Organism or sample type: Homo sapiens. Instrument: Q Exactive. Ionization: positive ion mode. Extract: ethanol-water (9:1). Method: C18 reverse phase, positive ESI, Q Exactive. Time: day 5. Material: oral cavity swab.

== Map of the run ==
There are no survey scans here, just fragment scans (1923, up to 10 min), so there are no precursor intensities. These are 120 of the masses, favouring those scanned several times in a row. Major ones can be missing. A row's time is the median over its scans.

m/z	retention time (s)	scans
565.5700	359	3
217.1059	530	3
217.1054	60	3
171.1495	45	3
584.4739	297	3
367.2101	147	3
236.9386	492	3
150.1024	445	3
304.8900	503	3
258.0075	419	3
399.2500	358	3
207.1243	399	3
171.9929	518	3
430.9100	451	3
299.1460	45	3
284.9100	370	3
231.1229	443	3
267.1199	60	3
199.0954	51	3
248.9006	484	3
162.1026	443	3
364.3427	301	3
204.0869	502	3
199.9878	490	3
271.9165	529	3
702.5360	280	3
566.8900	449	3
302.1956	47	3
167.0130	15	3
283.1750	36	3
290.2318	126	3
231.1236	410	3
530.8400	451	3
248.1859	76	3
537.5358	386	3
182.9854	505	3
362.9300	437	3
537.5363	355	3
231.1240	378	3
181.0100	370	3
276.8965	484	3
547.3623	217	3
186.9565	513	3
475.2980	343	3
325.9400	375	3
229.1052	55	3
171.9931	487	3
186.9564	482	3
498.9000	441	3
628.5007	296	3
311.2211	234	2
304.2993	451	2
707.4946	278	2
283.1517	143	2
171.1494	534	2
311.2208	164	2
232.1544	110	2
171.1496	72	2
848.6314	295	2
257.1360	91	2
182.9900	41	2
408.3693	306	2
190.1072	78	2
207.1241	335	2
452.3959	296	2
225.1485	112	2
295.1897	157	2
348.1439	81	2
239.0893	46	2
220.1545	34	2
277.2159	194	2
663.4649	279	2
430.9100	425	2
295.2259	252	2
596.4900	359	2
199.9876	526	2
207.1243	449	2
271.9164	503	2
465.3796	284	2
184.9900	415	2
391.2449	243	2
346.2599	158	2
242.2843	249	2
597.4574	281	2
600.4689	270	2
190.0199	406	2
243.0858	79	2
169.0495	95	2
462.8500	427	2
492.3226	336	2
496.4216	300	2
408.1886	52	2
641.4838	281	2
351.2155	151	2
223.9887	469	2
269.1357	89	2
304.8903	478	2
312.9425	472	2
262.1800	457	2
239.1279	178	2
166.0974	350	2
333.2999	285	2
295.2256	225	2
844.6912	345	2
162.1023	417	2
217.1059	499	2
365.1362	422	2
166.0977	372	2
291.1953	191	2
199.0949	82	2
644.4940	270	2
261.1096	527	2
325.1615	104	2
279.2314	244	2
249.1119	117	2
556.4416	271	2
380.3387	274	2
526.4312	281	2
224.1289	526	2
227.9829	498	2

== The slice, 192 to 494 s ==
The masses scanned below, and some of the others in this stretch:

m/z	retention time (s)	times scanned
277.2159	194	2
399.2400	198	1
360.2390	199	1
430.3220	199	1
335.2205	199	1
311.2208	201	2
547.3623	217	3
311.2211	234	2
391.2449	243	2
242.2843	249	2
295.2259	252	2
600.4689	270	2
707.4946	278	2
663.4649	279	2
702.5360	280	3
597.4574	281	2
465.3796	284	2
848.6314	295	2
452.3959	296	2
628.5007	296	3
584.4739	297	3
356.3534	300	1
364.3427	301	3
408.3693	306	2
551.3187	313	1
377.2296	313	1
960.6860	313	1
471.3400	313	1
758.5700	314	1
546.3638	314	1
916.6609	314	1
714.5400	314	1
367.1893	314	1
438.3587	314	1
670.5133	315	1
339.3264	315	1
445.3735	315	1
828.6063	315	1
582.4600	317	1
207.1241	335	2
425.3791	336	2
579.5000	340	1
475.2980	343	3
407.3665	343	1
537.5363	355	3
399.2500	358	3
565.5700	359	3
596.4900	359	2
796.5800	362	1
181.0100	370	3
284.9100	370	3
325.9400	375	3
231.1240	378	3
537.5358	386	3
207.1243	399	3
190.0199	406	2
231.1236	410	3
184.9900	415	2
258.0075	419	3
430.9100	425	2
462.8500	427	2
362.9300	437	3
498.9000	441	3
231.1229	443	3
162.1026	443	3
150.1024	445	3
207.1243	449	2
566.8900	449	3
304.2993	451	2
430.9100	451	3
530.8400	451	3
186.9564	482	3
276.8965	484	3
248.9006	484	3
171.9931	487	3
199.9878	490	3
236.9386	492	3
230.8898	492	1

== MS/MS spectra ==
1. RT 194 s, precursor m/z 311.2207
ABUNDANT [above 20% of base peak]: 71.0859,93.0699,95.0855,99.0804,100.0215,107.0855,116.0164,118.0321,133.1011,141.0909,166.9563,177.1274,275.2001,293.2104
Tentative composition C18H31O4+.
Assigned peaks:
- 293.2104 C18H29O3+ (loss of H2O)
- 275.2001 C18H27O2+ (loss of 2 H2O)
- 177.1274 C12H17O+
- 141.0909 C8H13O2+
- 133.1011 C10H13+
- 107.0855 C8H11+
- 99.0804 C6H11O+
- 95.0855 C7H11+
- 93.0699 C7H9+
- 71.0859 C5H11+

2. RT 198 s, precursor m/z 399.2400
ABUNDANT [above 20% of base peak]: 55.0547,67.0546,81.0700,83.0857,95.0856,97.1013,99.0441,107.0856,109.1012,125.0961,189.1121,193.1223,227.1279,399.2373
Ion C21H35O7+, likely [M+H]+ of C21H34O7; structure open.
Assigned peaks:
- 399.2373 C21H35O7+ (precursor)
- 227.1279 C12H19O4+
- 193.1223 C12H17O2+
- 189.1121 C9H17O4+
- 125.0961 C8H13O+
- 109.1012 C8H13+
- 107.0856 C8H11+
- 99.0441 C5H7O2+
- 97.1013 C7H13+
- 95.0856 C7H11+
- 83.0857 C6H11+
- 81.0700 C6H9+
- 67.0546 C5H7+
- 55.0547 C4H7+

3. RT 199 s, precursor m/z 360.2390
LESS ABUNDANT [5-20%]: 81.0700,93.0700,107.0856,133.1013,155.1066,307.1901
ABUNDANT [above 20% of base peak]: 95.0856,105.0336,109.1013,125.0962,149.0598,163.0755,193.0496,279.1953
Ion C18H34NO6+, likely [M+NH4]+ of C18H30O6; structure open.
Assigned peaks:
- 307.1901 C18H27O4+ (loss of 2 H2O + NH3)
- 279.1953 C17H27O3+
- 193.0496 C10H9O4+
- 163.0755 C10H11O2+
- 155.1066 C9H15O2+
- 149.0598 C9H9O2+
- 133.1013 C10H13+
- 125.0962 C8H13O+
- 109.1013 C8H13+
- 107.0856 C8H11+
- 105.0336 C7H5O+
- 95.0856 C7H11+
- 93.0700 C7H9+
- 81.0700 C6H9+

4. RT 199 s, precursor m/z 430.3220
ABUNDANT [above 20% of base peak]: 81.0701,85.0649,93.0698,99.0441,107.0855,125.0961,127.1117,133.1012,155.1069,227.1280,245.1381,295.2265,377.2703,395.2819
Low-mass fragments fit 133.1012 C10H13+, 107.0855 C8H11+, 93.0698 C7H9+, 81.0701 C6H9+. No confident formula. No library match.

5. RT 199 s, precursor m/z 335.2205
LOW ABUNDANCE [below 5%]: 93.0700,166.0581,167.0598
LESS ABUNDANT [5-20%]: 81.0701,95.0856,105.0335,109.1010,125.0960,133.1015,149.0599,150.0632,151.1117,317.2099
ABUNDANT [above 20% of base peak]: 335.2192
Losses from the precursor: H2O to 317.2099. Candidate ion formulas, none certain: C20H31O4+, score 0.84. Assuming C20H31O4+: assigned ions: 317.2099 C20H29O3+, 151.1117 C10H15O+, 149.0599 C9H9O2+, 133.1015 C10H13+, 125.0960 C8H13O+, 109.1010 C8H13+, 105.0335 C7H5O+, 95.0856 C7H11+, 93.0700 C7H9+, 81.0701 C6H9+. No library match. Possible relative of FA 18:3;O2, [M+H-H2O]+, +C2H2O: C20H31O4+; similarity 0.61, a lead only.

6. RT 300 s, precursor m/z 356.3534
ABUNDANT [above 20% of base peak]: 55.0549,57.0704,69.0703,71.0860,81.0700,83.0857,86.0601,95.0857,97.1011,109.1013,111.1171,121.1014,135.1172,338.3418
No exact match. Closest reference: FA 22:1 ([M+H]+ 339.3258), shifted by +17.0265 (+H3N). (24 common, 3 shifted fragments) That gives C22H46NO2+. Probably ammonia added, most simply the ammonium adduct of the same compound; the site is not known. The formula is firmer than the structure.
Assigned peaks:
- 338.3418 C22H44NO+ (loss of H2O)
- 135.1172 C10H15+
- 121.1014 C9H13+
- 111.1171 C8H15+
- 109.1013 C8H13+
- 97.1011 C7H13+
- 95.0857 C7H11+
- 83.0857 C6H11+
- 81.0700 C6H9+
- 71.0860 C5H11+
- 69.0703 C5H9+
- 57.0704 C4H9+
- 55.0549 C4H7+

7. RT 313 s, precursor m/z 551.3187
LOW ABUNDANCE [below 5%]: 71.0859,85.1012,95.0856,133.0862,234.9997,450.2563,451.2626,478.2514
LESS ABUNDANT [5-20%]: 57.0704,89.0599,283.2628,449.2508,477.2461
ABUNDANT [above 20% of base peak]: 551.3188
Ion C28H48NaO9+, likely [M+Na]+ of C28H48O9; structure open.
Assigned peaks:
- 551.3188 C28H48NaO9+ (precursor)
- 477.2461 C24H38NaO8+ (loss of C4H10O)
- 449.2508 C23H38NaO7+
- 283.2628 C18H35O2+
- 133.0862 C6H13O3+
- 95.0856 C7H11+
- 89.0599 C4H9O2+
- 85.1012 C6H13+
- 71.0859 C5H11+
- 57.0704 C4H9+

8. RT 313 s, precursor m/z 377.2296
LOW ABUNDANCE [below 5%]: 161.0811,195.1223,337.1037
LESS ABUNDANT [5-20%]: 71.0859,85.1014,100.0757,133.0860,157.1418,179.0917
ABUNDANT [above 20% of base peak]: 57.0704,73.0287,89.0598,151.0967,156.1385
Low-mass fragments fit 89.0598 C4H9O2+, 85.1014 C6H13+, 73.0287 C3H5O2+, 71.0859 C5H11+, 57.0704 C4H9+. Commonly read as 89.0598 (polyethylene glycol unit), though other structures fit. Candidate ion formulas, none certain: C17H33N2O7+, score 0.08. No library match.

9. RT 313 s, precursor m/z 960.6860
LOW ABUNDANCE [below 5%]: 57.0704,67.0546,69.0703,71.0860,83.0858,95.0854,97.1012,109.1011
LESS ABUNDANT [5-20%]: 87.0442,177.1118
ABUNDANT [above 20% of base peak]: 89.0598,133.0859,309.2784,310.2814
Low-mass fragments fit 89.0598 C4H9O2+, 87.0442 C4H7O2+. Commonly read as 89.0598 (polyethylene glycol unit), though other structures fit. No confident formula. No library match.

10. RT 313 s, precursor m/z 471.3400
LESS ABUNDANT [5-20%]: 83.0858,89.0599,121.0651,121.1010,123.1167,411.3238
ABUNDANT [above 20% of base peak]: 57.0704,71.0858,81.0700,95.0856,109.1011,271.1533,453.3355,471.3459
Low-mass fragments fit 123.1167 C9H15+, 121.1010 C9H13+, 121.0651 C8H9O+, 109.1011 C8H13+, 95.0856 C7H11+, 89.0599 C4H9O2+, 83.0858 C6H11+, 81.0700 C6H9+, 71.0858 C5H11+, 57.0704 C4H9+. Commonly read as 89.0599 (polyethylene glycol unit), though other structures fit. No confident formula. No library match.

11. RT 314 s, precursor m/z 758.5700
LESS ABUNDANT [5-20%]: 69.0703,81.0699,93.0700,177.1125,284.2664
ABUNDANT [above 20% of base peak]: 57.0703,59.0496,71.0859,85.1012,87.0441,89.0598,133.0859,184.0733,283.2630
Ion C42H81NO8P+, likely [M+H]+ of C42H80NO8P; structure open. Likely class: Glycerophospholipids. This scan alone may not settle the call.
Assigned peaks:
- 283.2630 C18H35O2+
- 184.0733 C5H15NO4P+
- 93.0700 C7H9+
- 87.0441 C4H7O2+
- 85.1012 C6H13+
- 81.0699 C6H9+
- 71.0859 C5H11+
- 69.0703 C5H9+
- 59.0496 C3H7O+
- 57.0703 C4H9+

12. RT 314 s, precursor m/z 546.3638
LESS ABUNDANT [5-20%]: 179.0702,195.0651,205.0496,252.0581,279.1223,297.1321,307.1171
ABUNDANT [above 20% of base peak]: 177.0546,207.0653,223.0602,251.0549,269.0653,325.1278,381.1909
Appears at about the same time as scan 7, and the two masses fit one molecule, C28H48O9, as [M+Na]+ there and [M+NH4]+ here. So this ion is probably C28H52NO9+.
Assigned peaks:
- 297.1321 C15H21O6+
- 279.1223 C15H19O5+
- 269.0653 C12H13O7+
- 251.0549 C12H11O6+
- 223.0602 C11H11O5+
- 207.0653 C11H11O4+
- 205.0496 C11H9O4+
- 195.0651 C10H11O4+
- 179.0702 C10H11O3+
- 177.0546 C10H9O3+

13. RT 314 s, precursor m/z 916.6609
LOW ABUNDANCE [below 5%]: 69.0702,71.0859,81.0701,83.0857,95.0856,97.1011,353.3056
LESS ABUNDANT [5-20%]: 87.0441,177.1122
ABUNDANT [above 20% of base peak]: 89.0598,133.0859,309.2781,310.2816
Likely CCCCCCCCC=CCCCCCCCC(=O)OCCOCCOCCOCCOCCOCCOCCOCCOCCOCCOCCOCCOCCOCCO or a close isomer (C46H90O16, [M+NH4]+).
Assigned peaks:
- 309.2781 C20H37O2+
- 177.1122 C8H17O4+
- 133.0859 C6H13O3+
- 89.0598 C4H9O2+
- 87.0441 C4H7O2+
- 83.0857 C6H11+
- 81.0701 C6H9+
- 69.0702 C5H9+

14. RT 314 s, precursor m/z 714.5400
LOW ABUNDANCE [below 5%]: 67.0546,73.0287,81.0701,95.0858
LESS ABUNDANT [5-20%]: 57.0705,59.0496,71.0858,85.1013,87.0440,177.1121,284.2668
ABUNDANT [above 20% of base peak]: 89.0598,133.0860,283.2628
Ion C36H76NO12+, likely [M+NH4]+ of C36H72O12; structure open. This scan alone may not settle the call.
Assigned peaks:
- 283.2628 C18H35O2+
- 177.1121 C8H17O4+
- 133.0860 C6H13O3+
- 89.0598 C4H9O2+
- 87.0440 C4H7O2+
- 85.1013 C6H13+
- 81.0701 C6H9+
- 71.0858 C5H11+
- 59.0496 C3H7O+
- 57.0705 C4H9+
Structure candidates for C36H72O12 [M+NH4]+, most likely first:
- CCCCCCCCCCCCCCCC(=O)OCCOCCOCCOCCOCCOCCOCCOCCOCCOCCO, p=0.49
- not listed, p=0.51

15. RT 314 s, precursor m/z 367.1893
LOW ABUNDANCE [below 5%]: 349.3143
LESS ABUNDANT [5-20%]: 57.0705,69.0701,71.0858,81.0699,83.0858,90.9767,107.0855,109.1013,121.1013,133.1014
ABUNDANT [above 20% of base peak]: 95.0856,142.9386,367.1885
Low-mass fragments fit 133.1014 C10H13+, 121.1013 C9H13+, 109.1013 C8H13+, 107.0855 C8H11+, 95.0856 C7H11+, 83.0858 C6H11+, 81.0699 C6H9+, 71.0858 C5H11+, 69.0701 C5H9+, 57.0705 C4H9+. No confident formula. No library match.

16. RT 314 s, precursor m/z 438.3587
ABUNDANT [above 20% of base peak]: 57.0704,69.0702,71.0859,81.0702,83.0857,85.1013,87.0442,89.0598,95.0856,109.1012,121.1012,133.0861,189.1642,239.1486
Ion C26H48NO4+, likely [M+NH4]+ of C26H44O4; structure open. This scan alone may not settle the call.
Assigned peaks:
- 189.1642 C14H21+
- 121.1012 C9H13+
- 109.1012 C8H13+
- 95.0856 C7H11+
- 87.0442 C4H7O2+
- 85.1013 C6H13+
- 83.0857 C6H11+
- 81.0702 C6H9+
- 71.0859 C5H11+
- 69.0702 C5H9+
- 57.0704 C4H9+

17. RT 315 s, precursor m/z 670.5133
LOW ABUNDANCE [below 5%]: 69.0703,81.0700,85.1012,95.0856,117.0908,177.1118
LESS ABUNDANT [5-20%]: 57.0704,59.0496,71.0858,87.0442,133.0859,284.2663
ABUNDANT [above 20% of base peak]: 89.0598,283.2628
Tentatively CCCCCCCCCCCCCCCC(=O)OCCOCCOCCOCCOCCOCCOCCOCCOCCO or a related isomer (C34H68O11, [M+NH4]+). Likely class: Fatty Acyls.
Assigned peaks:
- 283.2628 C18H35O2+
- 133.0859 C6H13O3+
- 89.0598 C4H9O2+
- 87.0442 C4H7O2+
- 71.0858 C5H11+
- 59.0496 C3H7O+
- 57.0704 C4H9+

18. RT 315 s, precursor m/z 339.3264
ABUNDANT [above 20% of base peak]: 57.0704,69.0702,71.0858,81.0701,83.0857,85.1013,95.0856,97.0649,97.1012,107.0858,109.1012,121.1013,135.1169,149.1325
Ion C22H43O2+, likely [M+H-H2O]+ of C22H44O3; structure open. Likely class: Fatty Acyls.
Assigned peaks:
- 149.1325 C11H17+
- 135.1169 C10H15+
- 121.1013 C9H13+
- 109.1012 C8H13+
- 107.0858 C8H11+
- 97.1012 C7H13+
- 97.0649 C6H9O+
- 95.0856 C7H11+
- 85.1013 C6H13+
- 83.0857 C6H11+
- 81.0701 C6H9+
- 71.0858 C5H11+
- 69.0702 C5H9+
- 57.0704 C4H9+

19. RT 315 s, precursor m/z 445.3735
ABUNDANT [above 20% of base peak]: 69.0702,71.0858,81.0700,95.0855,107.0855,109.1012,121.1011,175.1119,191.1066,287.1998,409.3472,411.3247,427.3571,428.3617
Low-mass fragments fit 121.1011 C9H13+, 109.1012 C8H13+, 107.0855 C8H11+, 95.0855 C7H11+, 81.0700 C6H9+, 71.0858 C5H11+, 69.0702 C5H9+. No confident formula. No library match.

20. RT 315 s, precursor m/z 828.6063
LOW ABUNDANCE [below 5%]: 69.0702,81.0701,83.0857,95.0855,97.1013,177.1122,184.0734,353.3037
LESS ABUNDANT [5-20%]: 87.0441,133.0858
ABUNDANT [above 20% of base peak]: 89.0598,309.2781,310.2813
Tentatively CCCCCCCCC=CCCCCCCCC(=O)OCCOCCOCCOCCOCCOCCOCCOCCOCCOCCOCCOCCO or a related isomer (C42H82O14, [M+NH4]+).
Assigned peaks:
- 309.2781 C20H37O2+
- 177.1122 C8H17O4+
- 133.0858 C6H13O3+
- 89.0598 C4H9O2+
- 87.0441 C4H7O2+

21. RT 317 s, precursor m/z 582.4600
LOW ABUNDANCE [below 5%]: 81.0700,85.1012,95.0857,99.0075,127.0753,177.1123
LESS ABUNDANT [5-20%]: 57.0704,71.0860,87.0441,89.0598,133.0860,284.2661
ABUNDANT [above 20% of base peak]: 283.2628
Likely CCCCCCCCCCCCCCCC(=O)OCCOCCOCCOCCOCCOCCOCCO or a close isomer (C30H60O9, [M+NH4]+).
Assigned peaks:
- 283.2628 C18H35O2+
- 133.0860 C6H13O3+
- 89.0598 C4H9O2+
- 87.0441 C4H7O2+
- 71.0860 C5H11+
- 57.0704 C4H9+

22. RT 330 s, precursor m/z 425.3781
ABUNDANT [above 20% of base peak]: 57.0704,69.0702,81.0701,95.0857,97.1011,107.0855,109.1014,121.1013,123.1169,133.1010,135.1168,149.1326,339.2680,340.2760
Ion formula C30H49O+; adduct and structure open. Likely class: Steroids and steroid derivatives.
Assigned peaks:
- 340.2760 C24H36O+•
- 339.2680 C24H35O+ (loss of C6H14)
- 149.1326 C11H17+
- 135.1168 C10H15+
- 133.1010 C10H13+
- 123.1169 C9H15+
- 121.1013 C9H13+
- 109.1014 C8H13+
- 107.0855 C8H11+
- 97.1011 C7H13+
- 95.0857 C7H11+
- 81.0701 C6H9+
- 69.0702 C5H9+
- 57.0704 C4H9+

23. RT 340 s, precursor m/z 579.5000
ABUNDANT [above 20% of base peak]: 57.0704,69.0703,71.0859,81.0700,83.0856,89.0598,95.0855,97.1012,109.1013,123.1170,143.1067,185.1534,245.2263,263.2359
The ion is best explained as C36H67O5+.
Assigned peaks:
- 263.2359 C18H31O+
- 245.2263 C18H29+
- 185.1534 C11H21O2+
- 143.1067 C8H15O2+
- 123.1170 C9H15+
- 109.1013 C8H13+
- 97.1012 C7H13+
- 95.0855 C7H11+
- 83.0856 C6H11+
- 81.0700 C6H9+
- 71.0859 C5H11+
- 69.0703 C5H9+
- 57.0704 C4H9+

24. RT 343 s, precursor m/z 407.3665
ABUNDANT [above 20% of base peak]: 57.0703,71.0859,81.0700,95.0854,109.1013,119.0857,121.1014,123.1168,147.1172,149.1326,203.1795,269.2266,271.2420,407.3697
Ion formula C30H47+; adduct and structure open.
Assigned peaks:
- 407.3697 C30H47+ (precursor)
- 271.2420 C20H31+
- 269.2266 C20H29+
- 203.1795 C15H23+
- 149.1326 C11H17+
- 147.1172 C11H15+
- 123.1168 C9H15+
- 121.1014 C9H13+
- 119.0857 C9H11+
- 109.1013 C8H13+
- 95.0854 C7H11+
- 81.0700 C6H9+
- 71.0859 C5H11+
- 57.0703 C4H9+

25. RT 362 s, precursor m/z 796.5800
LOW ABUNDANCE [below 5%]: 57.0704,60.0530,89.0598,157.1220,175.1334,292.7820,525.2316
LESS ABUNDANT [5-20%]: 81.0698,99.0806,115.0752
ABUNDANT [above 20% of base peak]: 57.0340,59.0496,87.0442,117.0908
Low-mass fragments fit 99.0806 C6H11O+, 87.0442 C4H7O2+, 81.0698 C6H9+, 59.0496 C3H7O+, 57.0340 C3H5O+. No confident formula. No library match.

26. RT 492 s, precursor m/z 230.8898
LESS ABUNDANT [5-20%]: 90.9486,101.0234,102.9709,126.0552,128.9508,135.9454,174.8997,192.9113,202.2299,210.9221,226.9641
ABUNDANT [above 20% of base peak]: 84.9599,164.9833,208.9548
Reads as inorganic or metal-containing ion.

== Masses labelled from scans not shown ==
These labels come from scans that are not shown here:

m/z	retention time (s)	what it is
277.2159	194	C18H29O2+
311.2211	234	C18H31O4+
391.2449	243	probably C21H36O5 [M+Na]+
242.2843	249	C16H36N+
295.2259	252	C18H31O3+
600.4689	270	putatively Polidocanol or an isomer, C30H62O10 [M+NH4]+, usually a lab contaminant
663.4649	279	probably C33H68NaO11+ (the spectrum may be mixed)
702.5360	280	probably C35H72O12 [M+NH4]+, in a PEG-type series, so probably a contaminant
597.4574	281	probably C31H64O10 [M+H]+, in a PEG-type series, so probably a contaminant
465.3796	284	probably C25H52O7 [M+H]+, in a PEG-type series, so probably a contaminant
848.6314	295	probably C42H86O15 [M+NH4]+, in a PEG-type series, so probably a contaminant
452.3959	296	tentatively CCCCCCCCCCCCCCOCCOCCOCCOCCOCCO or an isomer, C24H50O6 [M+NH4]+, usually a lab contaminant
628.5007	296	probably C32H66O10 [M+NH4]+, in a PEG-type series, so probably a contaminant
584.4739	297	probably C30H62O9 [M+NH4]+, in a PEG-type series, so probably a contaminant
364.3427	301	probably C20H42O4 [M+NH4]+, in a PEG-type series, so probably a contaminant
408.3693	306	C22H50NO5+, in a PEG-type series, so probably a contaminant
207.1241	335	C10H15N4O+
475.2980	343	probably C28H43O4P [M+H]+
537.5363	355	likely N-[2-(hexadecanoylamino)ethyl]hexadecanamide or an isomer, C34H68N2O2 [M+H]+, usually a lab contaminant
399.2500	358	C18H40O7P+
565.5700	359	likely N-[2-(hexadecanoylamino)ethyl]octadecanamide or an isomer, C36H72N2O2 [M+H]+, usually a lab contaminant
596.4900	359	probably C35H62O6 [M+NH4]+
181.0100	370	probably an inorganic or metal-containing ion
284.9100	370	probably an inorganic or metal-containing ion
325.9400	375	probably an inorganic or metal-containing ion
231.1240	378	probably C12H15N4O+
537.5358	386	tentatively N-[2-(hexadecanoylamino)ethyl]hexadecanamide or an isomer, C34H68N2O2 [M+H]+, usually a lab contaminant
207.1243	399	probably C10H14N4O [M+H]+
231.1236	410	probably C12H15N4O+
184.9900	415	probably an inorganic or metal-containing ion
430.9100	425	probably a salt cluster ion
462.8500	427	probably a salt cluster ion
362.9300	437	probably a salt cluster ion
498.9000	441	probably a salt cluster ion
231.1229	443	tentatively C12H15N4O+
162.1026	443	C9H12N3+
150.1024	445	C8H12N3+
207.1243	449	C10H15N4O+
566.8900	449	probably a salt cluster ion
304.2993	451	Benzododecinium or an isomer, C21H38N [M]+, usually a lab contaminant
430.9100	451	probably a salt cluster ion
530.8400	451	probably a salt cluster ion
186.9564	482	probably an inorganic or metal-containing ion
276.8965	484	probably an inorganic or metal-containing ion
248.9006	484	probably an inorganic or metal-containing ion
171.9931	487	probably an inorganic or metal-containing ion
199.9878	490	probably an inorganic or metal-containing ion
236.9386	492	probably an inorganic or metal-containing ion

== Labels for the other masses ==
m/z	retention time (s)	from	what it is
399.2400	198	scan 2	probably C21H34O7 [M+H]+
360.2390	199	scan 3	probably C18H30O6 [M+NH4]+
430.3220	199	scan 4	unknown
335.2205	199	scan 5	unknown
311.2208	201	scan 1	tentatively C18H31O4+
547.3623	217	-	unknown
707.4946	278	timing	probably [M+Na]+ of the molecule that gives 702.5360 (C35H72O12), in a PEG-type series, so probably a contaminant
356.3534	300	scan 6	C22H46NO2+
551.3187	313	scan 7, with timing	probably [M+Na]+ of the molecule that gives 546.3638 (C28H48O9)
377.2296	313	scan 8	unknown
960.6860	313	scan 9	unknown
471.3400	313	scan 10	unknown
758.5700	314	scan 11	probably C42H80NO8P [M+H]+
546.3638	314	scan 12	probably C28H48O9 [M+NH4]+
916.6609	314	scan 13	likely CCCCCCCCC=CCCCCCCCC(=O)OCCOCCOCCOCCOCCOCCOCCOCCOCCOCCOCCOCCOCCOCCO or an isomer, C46H90O16 [M+NH4]+, usually a lab contaminant
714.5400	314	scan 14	probably C36H72O12 [M+NH4]+
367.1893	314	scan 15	unknown
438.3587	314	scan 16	probably C26H44O4 [M+NH4]+
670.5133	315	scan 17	tentatively CCCCCCCCCCCCCCCC(=O)OCCOCCOCCOCCOCCOCCOCCOCCOCCO or an isomer, C34H68O11 [M+NH4]+, usually a lab contaminant
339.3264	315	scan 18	probably C22H44O3 [M+H-H2O]+
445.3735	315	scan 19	unknown
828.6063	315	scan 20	tentatively CCCCCCCCC=CCCCCCCCC(=O)OCCOCCOCCOCCOCCOCCOCCOCCOCCOCCOCCOCCO or an isomer, C42H82O14 [M+NH4]+, usually a lab contaminant
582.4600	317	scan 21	likely CCCCCCCCCCCCCCCC(=O)OCCOCCOCCOCCOCCOCCOCCO or an isomer, C30H60O9 [M+NH4]+, usually a lab contaminant
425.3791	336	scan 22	C30H49O+
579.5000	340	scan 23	C36H67O5+
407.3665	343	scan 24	C30H47+
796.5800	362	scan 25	unknown
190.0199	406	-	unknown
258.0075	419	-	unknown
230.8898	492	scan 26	probably an inorganic or metal-containing ion

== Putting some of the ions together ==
- At 280 s, 2 masses probably come from one molecule, C35H72O12, in a PEG-type series, so probably a contaminant: 702.5360 [M+NH4]+ and 707.4946 [M+Na]+.
- At 314 s, 2 masses probably come from one molecule, C28H48O9: 546.3638 [M+NH4]+ and 551.3187 [M+Na]+.